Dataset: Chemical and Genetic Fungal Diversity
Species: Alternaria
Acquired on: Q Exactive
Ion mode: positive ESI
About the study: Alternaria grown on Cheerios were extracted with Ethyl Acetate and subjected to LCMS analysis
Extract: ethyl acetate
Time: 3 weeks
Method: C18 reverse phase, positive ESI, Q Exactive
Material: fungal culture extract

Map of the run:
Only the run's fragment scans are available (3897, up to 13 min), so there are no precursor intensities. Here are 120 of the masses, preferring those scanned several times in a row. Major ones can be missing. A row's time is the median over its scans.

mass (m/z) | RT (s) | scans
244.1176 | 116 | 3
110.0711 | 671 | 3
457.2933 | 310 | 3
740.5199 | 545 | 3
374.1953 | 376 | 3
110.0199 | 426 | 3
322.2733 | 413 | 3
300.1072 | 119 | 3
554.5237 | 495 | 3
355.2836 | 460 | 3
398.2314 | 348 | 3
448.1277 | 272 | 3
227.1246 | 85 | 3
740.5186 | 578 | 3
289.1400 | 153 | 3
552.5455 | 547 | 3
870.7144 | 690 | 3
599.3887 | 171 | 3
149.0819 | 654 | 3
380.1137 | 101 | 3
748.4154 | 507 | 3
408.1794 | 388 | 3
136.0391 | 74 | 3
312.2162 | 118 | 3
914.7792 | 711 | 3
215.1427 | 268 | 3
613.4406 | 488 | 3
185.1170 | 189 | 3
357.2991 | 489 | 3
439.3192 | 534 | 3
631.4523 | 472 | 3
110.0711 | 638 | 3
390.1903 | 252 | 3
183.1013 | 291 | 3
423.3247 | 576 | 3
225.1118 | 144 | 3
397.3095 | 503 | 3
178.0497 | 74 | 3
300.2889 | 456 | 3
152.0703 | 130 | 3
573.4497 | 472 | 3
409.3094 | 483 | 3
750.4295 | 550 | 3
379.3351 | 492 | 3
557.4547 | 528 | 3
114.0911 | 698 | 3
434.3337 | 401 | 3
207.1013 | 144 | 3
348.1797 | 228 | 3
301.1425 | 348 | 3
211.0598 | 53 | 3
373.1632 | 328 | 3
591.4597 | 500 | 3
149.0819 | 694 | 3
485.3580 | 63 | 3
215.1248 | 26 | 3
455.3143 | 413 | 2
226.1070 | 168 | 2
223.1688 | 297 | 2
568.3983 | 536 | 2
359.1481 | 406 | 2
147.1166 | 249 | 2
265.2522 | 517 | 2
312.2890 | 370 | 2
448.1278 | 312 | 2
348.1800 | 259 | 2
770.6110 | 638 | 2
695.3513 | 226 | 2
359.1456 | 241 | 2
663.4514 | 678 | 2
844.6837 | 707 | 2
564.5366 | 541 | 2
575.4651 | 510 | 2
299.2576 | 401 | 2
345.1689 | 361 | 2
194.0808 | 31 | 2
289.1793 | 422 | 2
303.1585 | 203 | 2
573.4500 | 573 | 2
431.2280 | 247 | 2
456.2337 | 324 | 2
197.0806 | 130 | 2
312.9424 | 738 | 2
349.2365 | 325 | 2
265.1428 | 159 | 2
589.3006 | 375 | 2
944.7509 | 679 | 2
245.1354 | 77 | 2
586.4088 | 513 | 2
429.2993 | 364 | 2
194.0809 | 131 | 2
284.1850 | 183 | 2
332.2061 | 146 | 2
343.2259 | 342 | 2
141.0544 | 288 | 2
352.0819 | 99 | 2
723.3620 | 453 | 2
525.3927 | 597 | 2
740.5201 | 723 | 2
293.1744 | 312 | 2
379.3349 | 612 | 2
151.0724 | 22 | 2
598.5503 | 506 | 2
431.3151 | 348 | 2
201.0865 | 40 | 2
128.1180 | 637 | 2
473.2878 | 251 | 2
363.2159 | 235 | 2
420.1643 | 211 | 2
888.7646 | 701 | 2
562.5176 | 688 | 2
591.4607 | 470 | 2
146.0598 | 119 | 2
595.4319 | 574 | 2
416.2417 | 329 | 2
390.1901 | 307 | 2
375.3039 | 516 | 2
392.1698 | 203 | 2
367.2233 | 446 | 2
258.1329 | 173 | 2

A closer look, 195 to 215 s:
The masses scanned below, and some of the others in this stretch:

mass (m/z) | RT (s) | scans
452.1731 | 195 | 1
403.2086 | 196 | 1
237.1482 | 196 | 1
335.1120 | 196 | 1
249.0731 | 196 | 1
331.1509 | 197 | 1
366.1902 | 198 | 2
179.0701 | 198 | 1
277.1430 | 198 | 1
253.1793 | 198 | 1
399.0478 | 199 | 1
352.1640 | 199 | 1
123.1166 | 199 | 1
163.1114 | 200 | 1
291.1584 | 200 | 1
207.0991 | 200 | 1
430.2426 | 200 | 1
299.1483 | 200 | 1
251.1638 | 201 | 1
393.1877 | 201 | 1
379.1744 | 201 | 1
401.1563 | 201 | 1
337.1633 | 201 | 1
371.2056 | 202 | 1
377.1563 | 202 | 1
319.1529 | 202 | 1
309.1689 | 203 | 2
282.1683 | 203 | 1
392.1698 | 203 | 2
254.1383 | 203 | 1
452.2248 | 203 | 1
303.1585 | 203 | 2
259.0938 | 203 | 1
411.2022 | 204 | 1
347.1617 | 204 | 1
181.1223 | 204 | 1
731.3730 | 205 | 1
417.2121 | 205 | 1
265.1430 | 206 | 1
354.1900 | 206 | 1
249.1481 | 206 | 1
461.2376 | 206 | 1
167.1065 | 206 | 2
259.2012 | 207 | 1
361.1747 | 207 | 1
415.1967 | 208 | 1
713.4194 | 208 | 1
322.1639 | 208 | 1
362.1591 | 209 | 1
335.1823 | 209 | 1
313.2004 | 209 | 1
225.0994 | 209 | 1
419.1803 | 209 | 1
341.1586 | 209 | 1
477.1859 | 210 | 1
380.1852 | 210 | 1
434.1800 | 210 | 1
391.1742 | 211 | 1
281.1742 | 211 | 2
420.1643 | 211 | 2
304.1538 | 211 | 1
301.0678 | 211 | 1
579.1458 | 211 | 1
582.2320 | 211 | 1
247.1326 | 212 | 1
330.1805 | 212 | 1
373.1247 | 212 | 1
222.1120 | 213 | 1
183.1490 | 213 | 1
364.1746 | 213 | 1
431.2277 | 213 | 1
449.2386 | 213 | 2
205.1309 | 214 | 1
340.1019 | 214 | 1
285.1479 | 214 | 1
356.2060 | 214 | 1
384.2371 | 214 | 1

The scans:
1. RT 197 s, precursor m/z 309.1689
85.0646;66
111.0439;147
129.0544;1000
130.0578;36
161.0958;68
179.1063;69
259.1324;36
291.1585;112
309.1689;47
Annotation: Composition C17H25O5+; not identified further.
Assigned peaks:
  85.0646: C5H9O+
  111.0439: C6H7O2+
  129.0544: C6H9O3+
  161.0958: C11H13O+
  179.1063: C11H15O2+
  291.1585: C17H23O4+ (loss of H2O)
  309.1689: C17H25O5+ (precursor)

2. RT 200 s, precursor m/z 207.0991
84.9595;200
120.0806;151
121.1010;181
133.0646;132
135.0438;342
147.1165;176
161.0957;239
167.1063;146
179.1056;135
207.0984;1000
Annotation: No confident match or formula.

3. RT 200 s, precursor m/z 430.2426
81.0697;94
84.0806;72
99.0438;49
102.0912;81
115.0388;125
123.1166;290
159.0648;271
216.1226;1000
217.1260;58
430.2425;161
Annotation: Likely COC(=O)CCC(=O)OCCN1C(C)(C)CC(OC(=O)CCC(=O)OC)CC1(C)C (C21H35NO8, [M+H]+).
Assigned peaks:
  81.0697: C6H9+
  84.0806: C5H10N+ tetrahydropyridinium (piperidine type)
  99.0438: C5H7O2+
  102.0912: C5H12NO+
  115.0388: C5H7O3+ (piece *C(=O)CCC(=O)OC)
  123.1166: C9H15+
  159.0648: C7H11O4+ (piece *CCOC(=O)CCC(=O)OC)
  216.1226: C10H18NO4+
  430.2425: C21H36NO8+ (precursor)
Structure candidates for C21H35NO8 [M+H]+, most likely first:
  COC(=O)CCC(=O)OCCN1C(C)(C)CC(OC(=O)CCC(=O)OC)CC1(C)C: 0.78
  something else: 0.22

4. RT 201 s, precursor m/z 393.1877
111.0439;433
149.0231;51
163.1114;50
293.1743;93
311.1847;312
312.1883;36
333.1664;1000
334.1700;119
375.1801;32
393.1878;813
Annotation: C19H30NaO7+; most likely C19H30O7 as [M+Na]+. No structure assigned.
Assigned peaks:
  111.0439: C6H7O2+
  149.0231: C8H5O3+
  163.1114: C11H15O+
  293.1743: C17H25O4+
  311.1847: C17H27O5+ (loss of C2H3NaO2)
  333.1664: C17H26NaO5+ (loss of C2H4O2)
  393.1878: C19H30NaO7+ (precursor)

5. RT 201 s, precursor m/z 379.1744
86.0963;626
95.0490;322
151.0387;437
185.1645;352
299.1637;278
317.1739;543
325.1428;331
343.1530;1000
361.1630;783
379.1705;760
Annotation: Precursor loses H2O to 361.1630, 2 H2O to 343.1530, 3 H2O to 325.1428. Fragments with one fitting formula: 95.0490 C6H7O+, 86.0963 C5H12N+. Often a marker: 86.0963 (leucine or isoleucine immonium); isomers are possible.

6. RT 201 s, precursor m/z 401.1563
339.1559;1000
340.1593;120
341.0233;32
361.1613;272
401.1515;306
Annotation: C20H26NaO7+; most likely C20H26O7 as [M+Na]+. No structure assigned.
Assigned peaks:
  339.1559: C19H24NaO4+ (loss of CH2O3)

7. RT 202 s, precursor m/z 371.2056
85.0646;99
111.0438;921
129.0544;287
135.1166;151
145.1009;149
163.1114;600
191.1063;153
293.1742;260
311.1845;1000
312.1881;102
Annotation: Elutes with scan 4, and together they fit one molecule, C19H30O7, as [M+Na]+ there and [M+H]+ here. The ion is then C19H31O7+.
Assigned peaks:
  85.0646: C5H9O+
  111.0438: C6H7O2+
  129.0544: C6H9O3+
  135.1166: C10H15+
  145.1009: C11H13+
  163.1114: C11H15O+
  191.1063: C12H15O2+
  293.1742: C17H25O4+ (loss of C2H6O3)
  311.1845: C17H27O5+ (loss of C2H4O2)

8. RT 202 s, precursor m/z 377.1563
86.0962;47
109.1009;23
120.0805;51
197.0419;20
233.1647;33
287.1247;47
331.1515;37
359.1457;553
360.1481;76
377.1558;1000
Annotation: C18H26NaO7+; most likely C18H26O7 as [M+Na]+. No structure assigned.
Assigned peaks:
  109.1009: C8H13+
  287.1247: C15H20NaO4+ (loss of C3H6O3)
  331.1515: C17H24NaO5+ (loss of CH2O2)
  359.1457: C18H24NaO6+ (loss of H2O)
  377.1558: C18H26NaO7+ (precursor)

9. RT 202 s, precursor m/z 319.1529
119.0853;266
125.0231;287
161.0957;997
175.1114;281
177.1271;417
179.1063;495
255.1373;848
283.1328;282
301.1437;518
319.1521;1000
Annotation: Composition C18H23O5+; not identified further.
Assigned peaks:
  119.0853: C9H11+
  125.0231: C6H5O3+
  161.0957: C11H13O+
  175.1114: C12H15O+
  177.1271: C12H17O+
  179.1063: C11H15O2+
  255.1373: C17H19O2+ (loss of CH2O2 + H2O)
  283.1328: C18H19O3+ (loss of 2 H2O)
  301.1437: C18H21O4+ (loss of H2O)
  319.1521: C18H23O5+ (precursor)

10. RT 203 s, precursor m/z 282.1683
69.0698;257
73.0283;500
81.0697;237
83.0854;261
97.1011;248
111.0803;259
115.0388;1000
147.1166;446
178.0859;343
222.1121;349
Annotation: Fragments with one fitting formula: 115.0388 C5H7O3+, 111.0803 C7H11O+, 97.1011 C7H13+, 83.0854 C6H11+, 81.0697 C6H9+, 73.0283 C3H5O2+, 69.0698 C5H9+.

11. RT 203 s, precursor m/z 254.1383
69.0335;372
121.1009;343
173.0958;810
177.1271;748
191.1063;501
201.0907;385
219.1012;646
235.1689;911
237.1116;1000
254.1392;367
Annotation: C13H20NO4+; most likely C13H16O4 as [M+NH4]+. No structure assigned.
Assigned peaks:
  69.0335: C4H5O+
  173.0958: C12H13O+
  177.1271: C12H17O+ (loss of CH3NO3)
  191.1063: C12H15O2+ (loss of CH5NO2)
  201.0907: C13H13O2+ (loss of 2 H2O + NH3)
  219.1012: C13H15O3+ (loss of H2O + NH3)
  237.1116: C13H17O4+ (loss of NH3)
  254.1392: C13H20NO4+ (precursor)

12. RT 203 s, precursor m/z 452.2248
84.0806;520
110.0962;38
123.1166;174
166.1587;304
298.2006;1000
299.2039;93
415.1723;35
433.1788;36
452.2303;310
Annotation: Appears at about the same time as scan 3, and the two masses fit one molecule, C21H35NO8, as [M+H]+ there and [M+Na]+ here. [M+Na]+ of C21H35NO8; best candidate, uncertain: COC(=O)CCC(=O)OCCN1C(C)(C)CC(OC(=O)CCC(=O)OC)CC1(C)C.
Assigned peaks:
  84.0806: C5H10N+
  123.1166: C9H15+
  166.1587: C11H20N+
  298.2006: C16H28NO4+
Structure candidates for C21H35NO8 [M+Na]+, most likely first:
  COC(=O)CCC(=O)OCCN1C(C)(C)CC(OC(=O)CCC(=O)OC)CC1(C)C: 0.52
  something else: 0.48

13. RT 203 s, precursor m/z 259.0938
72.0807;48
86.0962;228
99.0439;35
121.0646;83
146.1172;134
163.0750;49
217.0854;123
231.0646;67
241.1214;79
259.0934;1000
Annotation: Elutes with scan 11, and the two masses fit one molecule, C13H16O4, as [M+NH4]+ there and [M+Na]+ here. Going by this scan only: Fragments with one fitting formula: 121.0646 C8H9O+, 99.0439 C5H7O2+, 86.0962 C5H12N+, 72.0807 C4H10N+. Often a marker: 86.0962 (leucine or isoleucine immonium); isomers are possible.

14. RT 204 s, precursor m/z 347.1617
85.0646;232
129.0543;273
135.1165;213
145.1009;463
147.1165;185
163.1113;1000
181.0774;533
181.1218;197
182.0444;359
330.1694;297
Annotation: Fragments with one fitting formula: 163.1113 C11H15O+, 145.1009 C11H13+, 135.1165 C10H15+, 129.0543 C6H9O3+, 85.0646 C5H9O+.

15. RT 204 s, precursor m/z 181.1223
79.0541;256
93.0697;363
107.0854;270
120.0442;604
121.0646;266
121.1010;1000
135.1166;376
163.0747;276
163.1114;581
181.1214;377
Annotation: Composition C11H17O2+; not identified further.
Assigned peaks:
  79.0541: C6H7+
  93.0697: C7H9+ (loss of C4H8O2)
  107.0854: C8H11+ (loss of C3H6O2)
  121.0646: C8H9O+ (loss of C3H8O)
  135.1166: C10H15+ (loss of CH2O2)
  163.1114: C11H15O+ (loss of H2O)
  181.1214: C11H17O2+ (precursor)

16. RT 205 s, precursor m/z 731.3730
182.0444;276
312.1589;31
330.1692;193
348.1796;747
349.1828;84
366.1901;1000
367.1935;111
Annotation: The ion at 366.1901 would be the monomer if this is a proton-bound dimer. Candidate ion formulas, none certain: C38H55N2O12+ 0.32.

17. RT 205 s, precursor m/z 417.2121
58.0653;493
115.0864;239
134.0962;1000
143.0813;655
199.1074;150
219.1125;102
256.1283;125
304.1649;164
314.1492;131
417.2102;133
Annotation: C21H29N4O5+; most likely C21H28N4O5 as [M+H]+. No structure assigned.
Assigned peaks:
  58.0653: C3H8N+
  115.0864: C5H11N2O+
  134.0962: C9H12N+
  143.0813: C6H11N2O2+
  199.1074: C9H15N2O3+
  219.1125: C12H15N2O2+
  256.1283: C11H18N3O4+
  304.1649: C16H22N3O3+
  314.1492: C17H20N3O3+
  417.2102: C21H29N4O5+ (precursor)

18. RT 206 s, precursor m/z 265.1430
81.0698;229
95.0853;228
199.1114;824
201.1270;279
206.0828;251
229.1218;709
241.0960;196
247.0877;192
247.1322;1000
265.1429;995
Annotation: Composition C15H21O4+; not identified further.
Assigned peaks:
  81.0698: C6H9+
  95.0853: C7H11+
  199.1114: C14H15O+
  201.1270: C14H17O+ (loss of CH2O2 + H2O)
  229.1218: C15H17O2+ (loss of 2 H2O)
  247.1322: C15H19O3+ (loss of H2O)
  265.1429: C15H21O4+ (precursor)

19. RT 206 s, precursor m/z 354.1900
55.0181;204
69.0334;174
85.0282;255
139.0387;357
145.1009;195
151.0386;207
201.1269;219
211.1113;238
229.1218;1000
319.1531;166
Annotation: C18H28NO6+; most likely C18H24O6 as [M+NH4]+. No structure assigned.
Assigned peaks:
  55.0181: C3H3O+
  69.0334: C4H5O+
  85.0282: C4H5O2+
  139.0387: C7H7O3+
  145.1009: C11H13+
  151.0386: C8H7O3+
  201.1269: C14H17O+
  211.1113: C15H15O+
  229.1218: C15H17O2+
  319.1531: C18H23O5+ (loss of H2O + NH3)
Structure candidates for C18H24O6 [M+NH4]+, most likely first:
  Dihydrotetrodecamycin, CC1OC(=O)C2=C1OC1C(O)C3(O)CCCCC3C(C)(C2=O)C1C: 0.35
  C=C1C(OC(=O)CCO)CCC2(C)CC3(O)OC(=O)C(C)=C3CC12: 0.04
  CC1C2OC(=O)C3C(=O)C(C)(O)OC2C2CCCCC2C1(C)C3=O: 0.04
  something else: 0.57

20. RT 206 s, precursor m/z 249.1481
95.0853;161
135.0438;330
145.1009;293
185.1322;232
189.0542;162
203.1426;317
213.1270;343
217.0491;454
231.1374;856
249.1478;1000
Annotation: C15H21O3+; most likely C15H20O3 as [M+H]+. No structure assigned.
Assigned peaks:
  95.0853: C7H11+
  135.0438: C8H7O2+
  145.1009: C11H13+
  185.1322: C14H17+ (loss of CH2O2 + H2O)
  203.1426: C14H19O+ (loss of CH2O2)
  213.1270: C15H17O+ (loss of 2 H2O)
  231.1374: C15H19O2+ (loss of H2O)
  249.1478: C15H21O3+ (precursor)
Structure candidates for C15H20O3 [M+H]+, most likely first:
  parthenolide, C=C1C(=O)OC2C1CCC(C)=CCCC1(C)OC21: 0.17
  something else: 0.83

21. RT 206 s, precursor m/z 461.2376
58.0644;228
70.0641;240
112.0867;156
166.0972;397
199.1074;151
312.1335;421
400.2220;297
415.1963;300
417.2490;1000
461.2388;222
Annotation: Precursor loses CO2 to 417.2490, C2H6O to 415.1963. Fragments with one fitting formula: 166.0972 C8H12N3O+, 112.0867 C5H10N3+.

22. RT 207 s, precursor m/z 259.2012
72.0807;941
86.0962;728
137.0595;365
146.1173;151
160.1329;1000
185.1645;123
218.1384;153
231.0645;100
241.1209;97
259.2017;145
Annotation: C13H27N2O3+; most likely C13H26N2O3 as [M+H]+. No structure assigned. Class: Carboxylic acids and derivatives.
Assigned peaks:
  72.0807: C4H10N+
  86.0962: C5H12N+
  137.0595: C8H9O2+
  146.1173: C7H16NO2+
  160.1329: C8H18NO2+ (loss of C5H9NO)
  185.1645: C10H21N2O+ (loss of C3H6O2)
  259.2017: C13H27N2O3+ (precursor)
Structure candidates for C13H26N2O3 [M+H]+, most likely first:
  CCOC(=O)C(NC(=O)C(N)C(C)C)C(C)CC (in silico): 0.13
  something else: 0.87

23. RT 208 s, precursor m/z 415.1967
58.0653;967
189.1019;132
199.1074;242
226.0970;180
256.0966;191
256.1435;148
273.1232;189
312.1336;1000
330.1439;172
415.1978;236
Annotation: Ion formula probably C21H27N4O5+.
Assigned peaks:
  58.0653: C3H8N+
  189.1019: C11H13N2O+
  199.1074: C9H15N2O3+
  226.0970: C13H12N3O+
  256.0966: C15H14NO3+
  256.1435: C15H18N3O+
  273.1232: C15H17N2O3+
  312.1336: C17H18N3O3+
  330.1439: C17H20N3O4+ (loss of C4H7NO)
  415.1978: C21H27N4O5+ (precursor)

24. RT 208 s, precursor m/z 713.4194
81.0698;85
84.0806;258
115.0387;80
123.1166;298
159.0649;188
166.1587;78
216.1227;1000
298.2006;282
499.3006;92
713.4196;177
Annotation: Ion formula probably C36H61N2O12+.
Assigned peaks:
  81.0698: C6H9+
  84.0806: C5H10N+
  115.0387: C5H7O3+
  123.1166: C9H15+
  159.0649: C7H11O4+
  166.1587: C11H20N+
  216.1227: C10H18NO4+
  298.2006: C16H28NO4+
  499.3006: C25H43N2O8+
  713.4196: C36H61N2O12+ (precursor)

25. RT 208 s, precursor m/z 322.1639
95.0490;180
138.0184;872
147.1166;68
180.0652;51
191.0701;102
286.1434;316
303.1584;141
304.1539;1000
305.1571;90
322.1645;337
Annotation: C17H24NO5+; most likely C17H23NO5 as [M+H]+. No structure assigned.
Assigned peaks:
  95.0490: C6H7O+
  138.0184: C6H4NO3+
  180.0652: C9H10NO3+
  191.0701: C11H11O3+
  286.1434: C17H20NO3+ (loss of 2 H2O)
  304.1539: C17H22NO4+ (loss of H2O)
  322.1645: C17H24NO5+ (precursor)

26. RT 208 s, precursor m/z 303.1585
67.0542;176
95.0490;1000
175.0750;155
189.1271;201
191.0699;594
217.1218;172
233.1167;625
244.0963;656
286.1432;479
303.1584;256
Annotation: Ion formula probably C18H23O4+.
Assigned peaks:
  67.0542: C5H7+
  95.0490: C6H7O+
  175.0750: C11H11O2+
  189.1271: C13H17O+
  191.0699: C11H11O3+
  217.1218: C14H17O2+ (loss of C4H6O2)
  233.1167: C14H17O3+ (loss of C4H6O)
  303.1584: C18H23O4+ (precursor)

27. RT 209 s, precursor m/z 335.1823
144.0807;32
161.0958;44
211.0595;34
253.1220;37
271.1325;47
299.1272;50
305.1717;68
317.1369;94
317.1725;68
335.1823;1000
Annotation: Ion formula probably C17H28NaO5+.
Assigned peaks:
  161.0958: C11H13O+
  305.1717: C16H26NaO4+ (loss of CH2O)
  317.1725: C17H26NaO4+ (loss of H2O)
  335.1823: C17H28NaO5+ (precursor)
Structure candidates for C17H28O5 [M+Na]+, most likely first:
  Arteether, CCOC1OC2OC3(C)CCC4C(C)CCC(C1C)C24OO3: 0.35
  something else: 0.65

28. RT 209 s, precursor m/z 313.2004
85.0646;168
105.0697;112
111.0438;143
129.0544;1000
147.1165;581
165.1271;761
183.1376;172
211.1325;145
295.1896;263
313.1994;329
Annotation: Ion formula probably C17H29O5+.
Assigned peaks:
  85.0646: C5H9O+
  105.0697: C8H9+
  111.0438: C6H7O2+
  129.0544: C6H9O3+
  165.1271: C11H17O+
  183.1376: C11H19O2+
  211.1325: C12H19O3+
  295.1896: C17H27O4+ (loss of H2O)
  313.1994: C17H29O5+ (precursor)

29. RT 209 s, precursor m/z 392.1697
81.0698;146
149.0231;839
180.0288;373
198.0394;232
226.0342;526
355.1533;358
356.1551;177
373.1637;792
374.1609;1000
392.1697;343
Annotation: C20H26NO7+; most likely C20H25NO7 as [M+H]+. No structure assigned.
Assigned peaks:
  81.0698: C6H9+
  149.0231: C8H5O3+
  180.0288: C8H6NO4+
  198.0394: C8H8NO5+
  226.0342: C9H8NO6+
  392.1697: C20H26NO7+ (precursor)

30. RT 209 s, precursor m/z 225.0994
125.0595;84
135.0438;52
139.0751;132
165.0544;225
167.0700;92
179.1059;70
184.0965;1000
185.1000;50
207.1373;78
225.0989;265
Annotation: Ion formula probably C12H14N2NaO+. This ion alone may not settle the call.
Assigned peaks:
  165.0544: C10H8NNa+•
  184.0965: C10H13N2Na+•
  225.0989: C12H14N2NaO+ (precursor)

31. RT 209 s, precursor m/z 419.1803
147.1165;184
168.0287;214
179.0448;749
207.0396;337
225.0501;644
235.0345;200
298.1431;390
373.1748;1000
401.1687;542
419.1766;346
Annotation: Composition C21H27N2O7+; not identified further.
Assigned peaks:
  168.0287: C7H6NO4+
  179.0448: C8H7N2O3+
  207.0396: C9H7N2O4+
  225.0501: C9H9N2O5+
  235.0345: C10H7N2O5+
  298.1431: C18H20NO3+
  373.1748: C20H25N2O5+ (loss of CH2O2)
  401.1687: C21H25N2O6+ (loss of H2O)
  419.1766: C21H27N2O7+ (precursor)

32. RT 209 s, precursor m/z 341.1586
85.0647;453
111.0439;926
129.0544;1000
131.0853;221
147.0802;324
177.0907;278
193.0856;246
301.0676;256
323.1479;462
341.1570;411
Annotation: Composition C17H25O7+; not identified further.
Assigned peaks:
  85.0647: C5H9O+
  111.0439: C6H7O2+
  129.0544: C6H9O3+
  131.0853: C10H11+
  147.0802: C10H11O+
  177.0907: C11H13O2+
  193.0856: C11H13O3+
  323.1479: C17H23O6+ (loss of H2O)
  341.1570: C17H25O7+ (precursor)

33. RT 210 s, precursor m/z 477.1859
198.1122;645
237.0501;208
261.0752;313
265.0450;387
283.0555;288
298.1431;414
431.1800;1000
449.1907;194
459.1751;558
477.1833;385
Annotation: C23H29N2O9+; most likely C23H28N2O9 as [M+H]+. No structure assigned.
Assigned peaks:
  198.1122: C10H16NO3+
  237.0501: C10H9N2O5+
  261.0752: C14H13O5+
  265.0450: C11H9N2O6+
  283.0555: C11H11N2O7+
  298.1431: C18H20NO3+
  431.1800: C22H27N2O7+ (loss of CH2O2)
  449.1907: C22H29N2O8+ (loss of CO)
  459.1751: C23H27N2O8+ (loss of H2O)
  477.1833: C23H29N2O9+ (precursor)

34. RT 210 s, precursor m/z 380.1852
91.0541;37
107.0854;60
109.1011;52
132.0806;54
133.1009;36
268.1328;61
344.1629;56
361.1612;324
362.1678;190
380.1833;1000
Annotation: Fragments with one fitting formula: 132.0806 C9H10N+, 109.1011 C8H13+, 107.0854 C8H11+, 91.0541 C7H7+.

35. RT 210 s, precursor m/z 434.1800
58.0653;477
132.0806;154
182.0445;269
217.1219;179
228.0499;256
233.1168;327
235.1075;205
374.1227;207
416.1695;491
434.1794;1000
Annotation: Composition C22H28NO8+; not identified further.
Assigned peaks:
  58.0653: C3H8N+
  132.0806: C9H10N+
  182.0445: C8H8NO4+
  217.1219: C14H17O2+
  228.0499: C9H10NO6+
  233.1168: C14H17O3+
  374.1227: C19H20NO7+ (loss of C3H8O)
  416.1695: C22H26NO7+ (loss of H2O)
  434.1794: C22H28NO8+ (precursor)

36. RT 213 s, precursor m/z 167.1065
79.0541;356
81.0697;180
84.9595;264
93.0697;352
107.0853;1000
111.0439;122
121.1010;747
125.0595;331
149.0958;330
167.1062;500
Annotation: Composition C10H15O2+; not identified further.
Assigned peaks:
  79.0541: C6H7+ (loss of C4H8O2)
  81.0697: C6H9+ (loss of C4H6O2)
  93.0697: C7H9+ (loss of C3H6O2)
  107.0853: C8H11+ (loss of C2H4O2)
  111.0439: C6H7O2+ (loss of C4H8)
  125.0595: C7H9O2+ (loss of C3H6)
  149.0958: C10H13O+ (loss of H2O)
  167.1062: C10H15O2+ (precursor)

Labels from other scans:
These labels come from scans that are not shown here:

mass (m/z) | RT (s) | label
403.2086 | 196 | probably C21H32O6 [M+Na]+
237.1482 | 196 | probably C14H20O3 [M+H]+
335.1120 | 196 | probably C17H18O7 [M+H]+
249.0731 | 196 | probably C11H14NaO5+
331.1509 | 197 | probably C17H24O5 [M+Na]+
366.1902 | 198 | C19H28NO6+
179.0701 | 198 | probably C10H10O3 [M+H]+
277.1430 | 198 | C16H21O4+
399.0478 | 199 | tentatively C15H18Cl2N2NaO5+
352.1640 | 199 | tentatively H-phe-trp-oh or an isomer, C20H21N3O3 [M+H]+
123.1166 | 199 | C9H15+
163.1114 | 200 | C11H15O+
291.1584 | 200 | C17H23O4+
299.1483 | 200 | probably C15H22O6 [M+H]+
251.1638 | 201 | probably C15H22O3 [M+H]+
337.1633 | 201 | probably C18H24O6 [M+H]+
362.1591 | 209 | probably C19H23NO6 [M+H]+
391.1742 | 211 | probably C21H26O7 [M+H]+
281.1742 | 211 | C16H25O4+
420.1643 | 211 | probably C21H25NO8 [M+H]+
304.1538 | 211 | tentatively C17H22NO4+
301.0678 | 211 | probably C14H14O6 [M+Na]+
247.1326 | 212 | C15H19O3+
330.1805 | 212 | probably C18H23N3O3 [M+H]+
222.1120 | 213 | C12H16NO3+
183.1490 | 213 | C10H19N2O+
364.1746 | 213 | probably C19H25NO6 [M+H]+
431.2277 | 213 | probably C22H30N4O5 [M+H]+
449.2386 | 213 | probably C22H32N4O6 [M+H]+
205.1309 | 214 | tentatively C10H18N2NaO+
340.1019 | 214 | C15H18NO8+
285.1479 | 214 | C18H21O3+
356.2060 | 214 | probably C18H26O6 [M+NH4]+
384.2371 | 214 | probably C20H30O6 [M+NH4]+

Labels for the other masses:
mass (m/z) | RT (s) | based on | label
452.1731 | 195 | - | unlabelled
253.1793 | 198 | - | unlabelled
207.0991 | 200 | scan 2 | unlabelled
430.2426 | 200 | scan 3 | likely COC(=O)CCC(=O)OCCN1C(C)(C)CC(OC(=O)CCC(=O)OC)CC1(C)C, C21H35NO8 [M+H]+, usually a lab contaminant
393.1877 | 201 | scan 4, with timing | probably [M+Na]+ of the molecule that gives 371.2056 (C19H30O7)
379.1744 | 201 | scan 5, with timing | probably [M+H]+ of the molecule that gives 401.1563 (C20H26O7)
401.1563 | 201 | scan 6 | probably C20H26O7 [M+Na]+
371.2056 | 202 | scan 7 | probably C19H30O7 [M+H]+
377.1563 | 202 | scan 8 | probably C18H26O7 [M+Na]+
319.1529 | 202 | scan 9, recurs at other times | C18H23O5+ (perhaps background, or a peak's tail)
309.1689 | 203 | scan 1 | C17H25O5+
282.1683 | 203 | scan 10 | unlabelled
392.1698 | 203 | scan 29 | probably C20H25NO7 [M+H]+
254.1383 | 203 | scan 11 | probably C13H16O4 [M+NH4]+
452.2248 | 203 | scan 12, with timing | probably [M+Na]+ of the molecule that gives 430.2426 (C21H35NO8), usually a lab contaminant
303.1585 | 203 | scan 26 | tentatively C18H23O4+
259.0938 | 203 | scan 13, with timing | probably [M+Na]+ of the molecule that gives 254.1383 (C13H16O4)
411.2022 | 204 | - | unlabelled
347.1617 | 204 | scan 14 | unlabelled
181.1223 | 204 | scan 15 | C11H17O2+
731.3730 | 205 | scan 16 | unlabelled
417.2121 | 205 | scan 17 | probably C21H28N4O5 [M+H]+
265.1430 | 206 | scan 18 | C15H21O4+
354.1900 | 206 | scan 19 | probably C18H24O6 [M+NH4]+
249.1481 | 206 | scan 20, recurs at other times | probably C15H20O3 [M+H]+ (perhaps background, or a peak's tail)
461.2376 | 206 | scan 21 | unlabelled
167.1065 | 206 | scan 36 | C10H15O2+
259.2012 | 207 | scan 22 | probably C13H26N2O3 [M+H]+
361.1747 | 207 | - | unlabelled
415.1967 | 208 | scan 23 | tentatively C21H27N4O5+
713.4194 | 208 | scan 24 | tentatively C36H61N2O12+
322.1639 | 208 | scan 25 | probably C17H23NO5 [M+H]+
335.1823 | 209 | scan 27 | tentatively C17H28NaO5+
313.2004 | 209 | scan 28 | tentatively C17H29O5+
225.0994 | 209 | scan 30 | tentatively C12H14N2NaO+
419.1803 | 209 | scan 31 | C21H27N2O7+
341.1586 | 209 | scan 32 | C17H25O7+
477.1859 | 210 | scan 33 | probably C23H28N2O9 [M+H]+
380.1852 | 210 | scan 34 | unlabelled
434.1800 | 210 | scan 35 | C22H28NO8+
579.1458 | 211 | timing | probably [2M+Na]+ of the molecule that gives 301.0678 (C14H14O6)
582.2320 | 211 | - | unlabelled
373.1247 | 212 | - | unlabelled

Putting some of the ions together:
- At 200 s, 2 masses probably come from one molecule, likely COC(=O)CCC(=O)OCCN1C(C)(C)CC(OC(=O)CCC(=O)OC)CC1(C)C (C21H35NO8), usually a lab contaminant: 430.2426 [M+H]+ and 452.2248 [M+Na]+.
- At 201 s, 2 masses probably come from one molecule, C20H26O7: 401.1563 [M+Na]+ and 379.1744 [M+H]+.
- At 202 s, 2 masses probably come from one molecule, C19H30O7: 371.2056 [M+H]+ and 393.1877 [M+Na]+.
- At 203 s, 2 masses probably come from one molecule, C13H16O4: 254.1383 [M+NH4]+ and 259.0938 [M+Na]+.
- At 211 s, 2 masses probably come from one molecule, C14H14O6: 301.0678 [M+Na]+ and 579.1458 [2M+Na]+.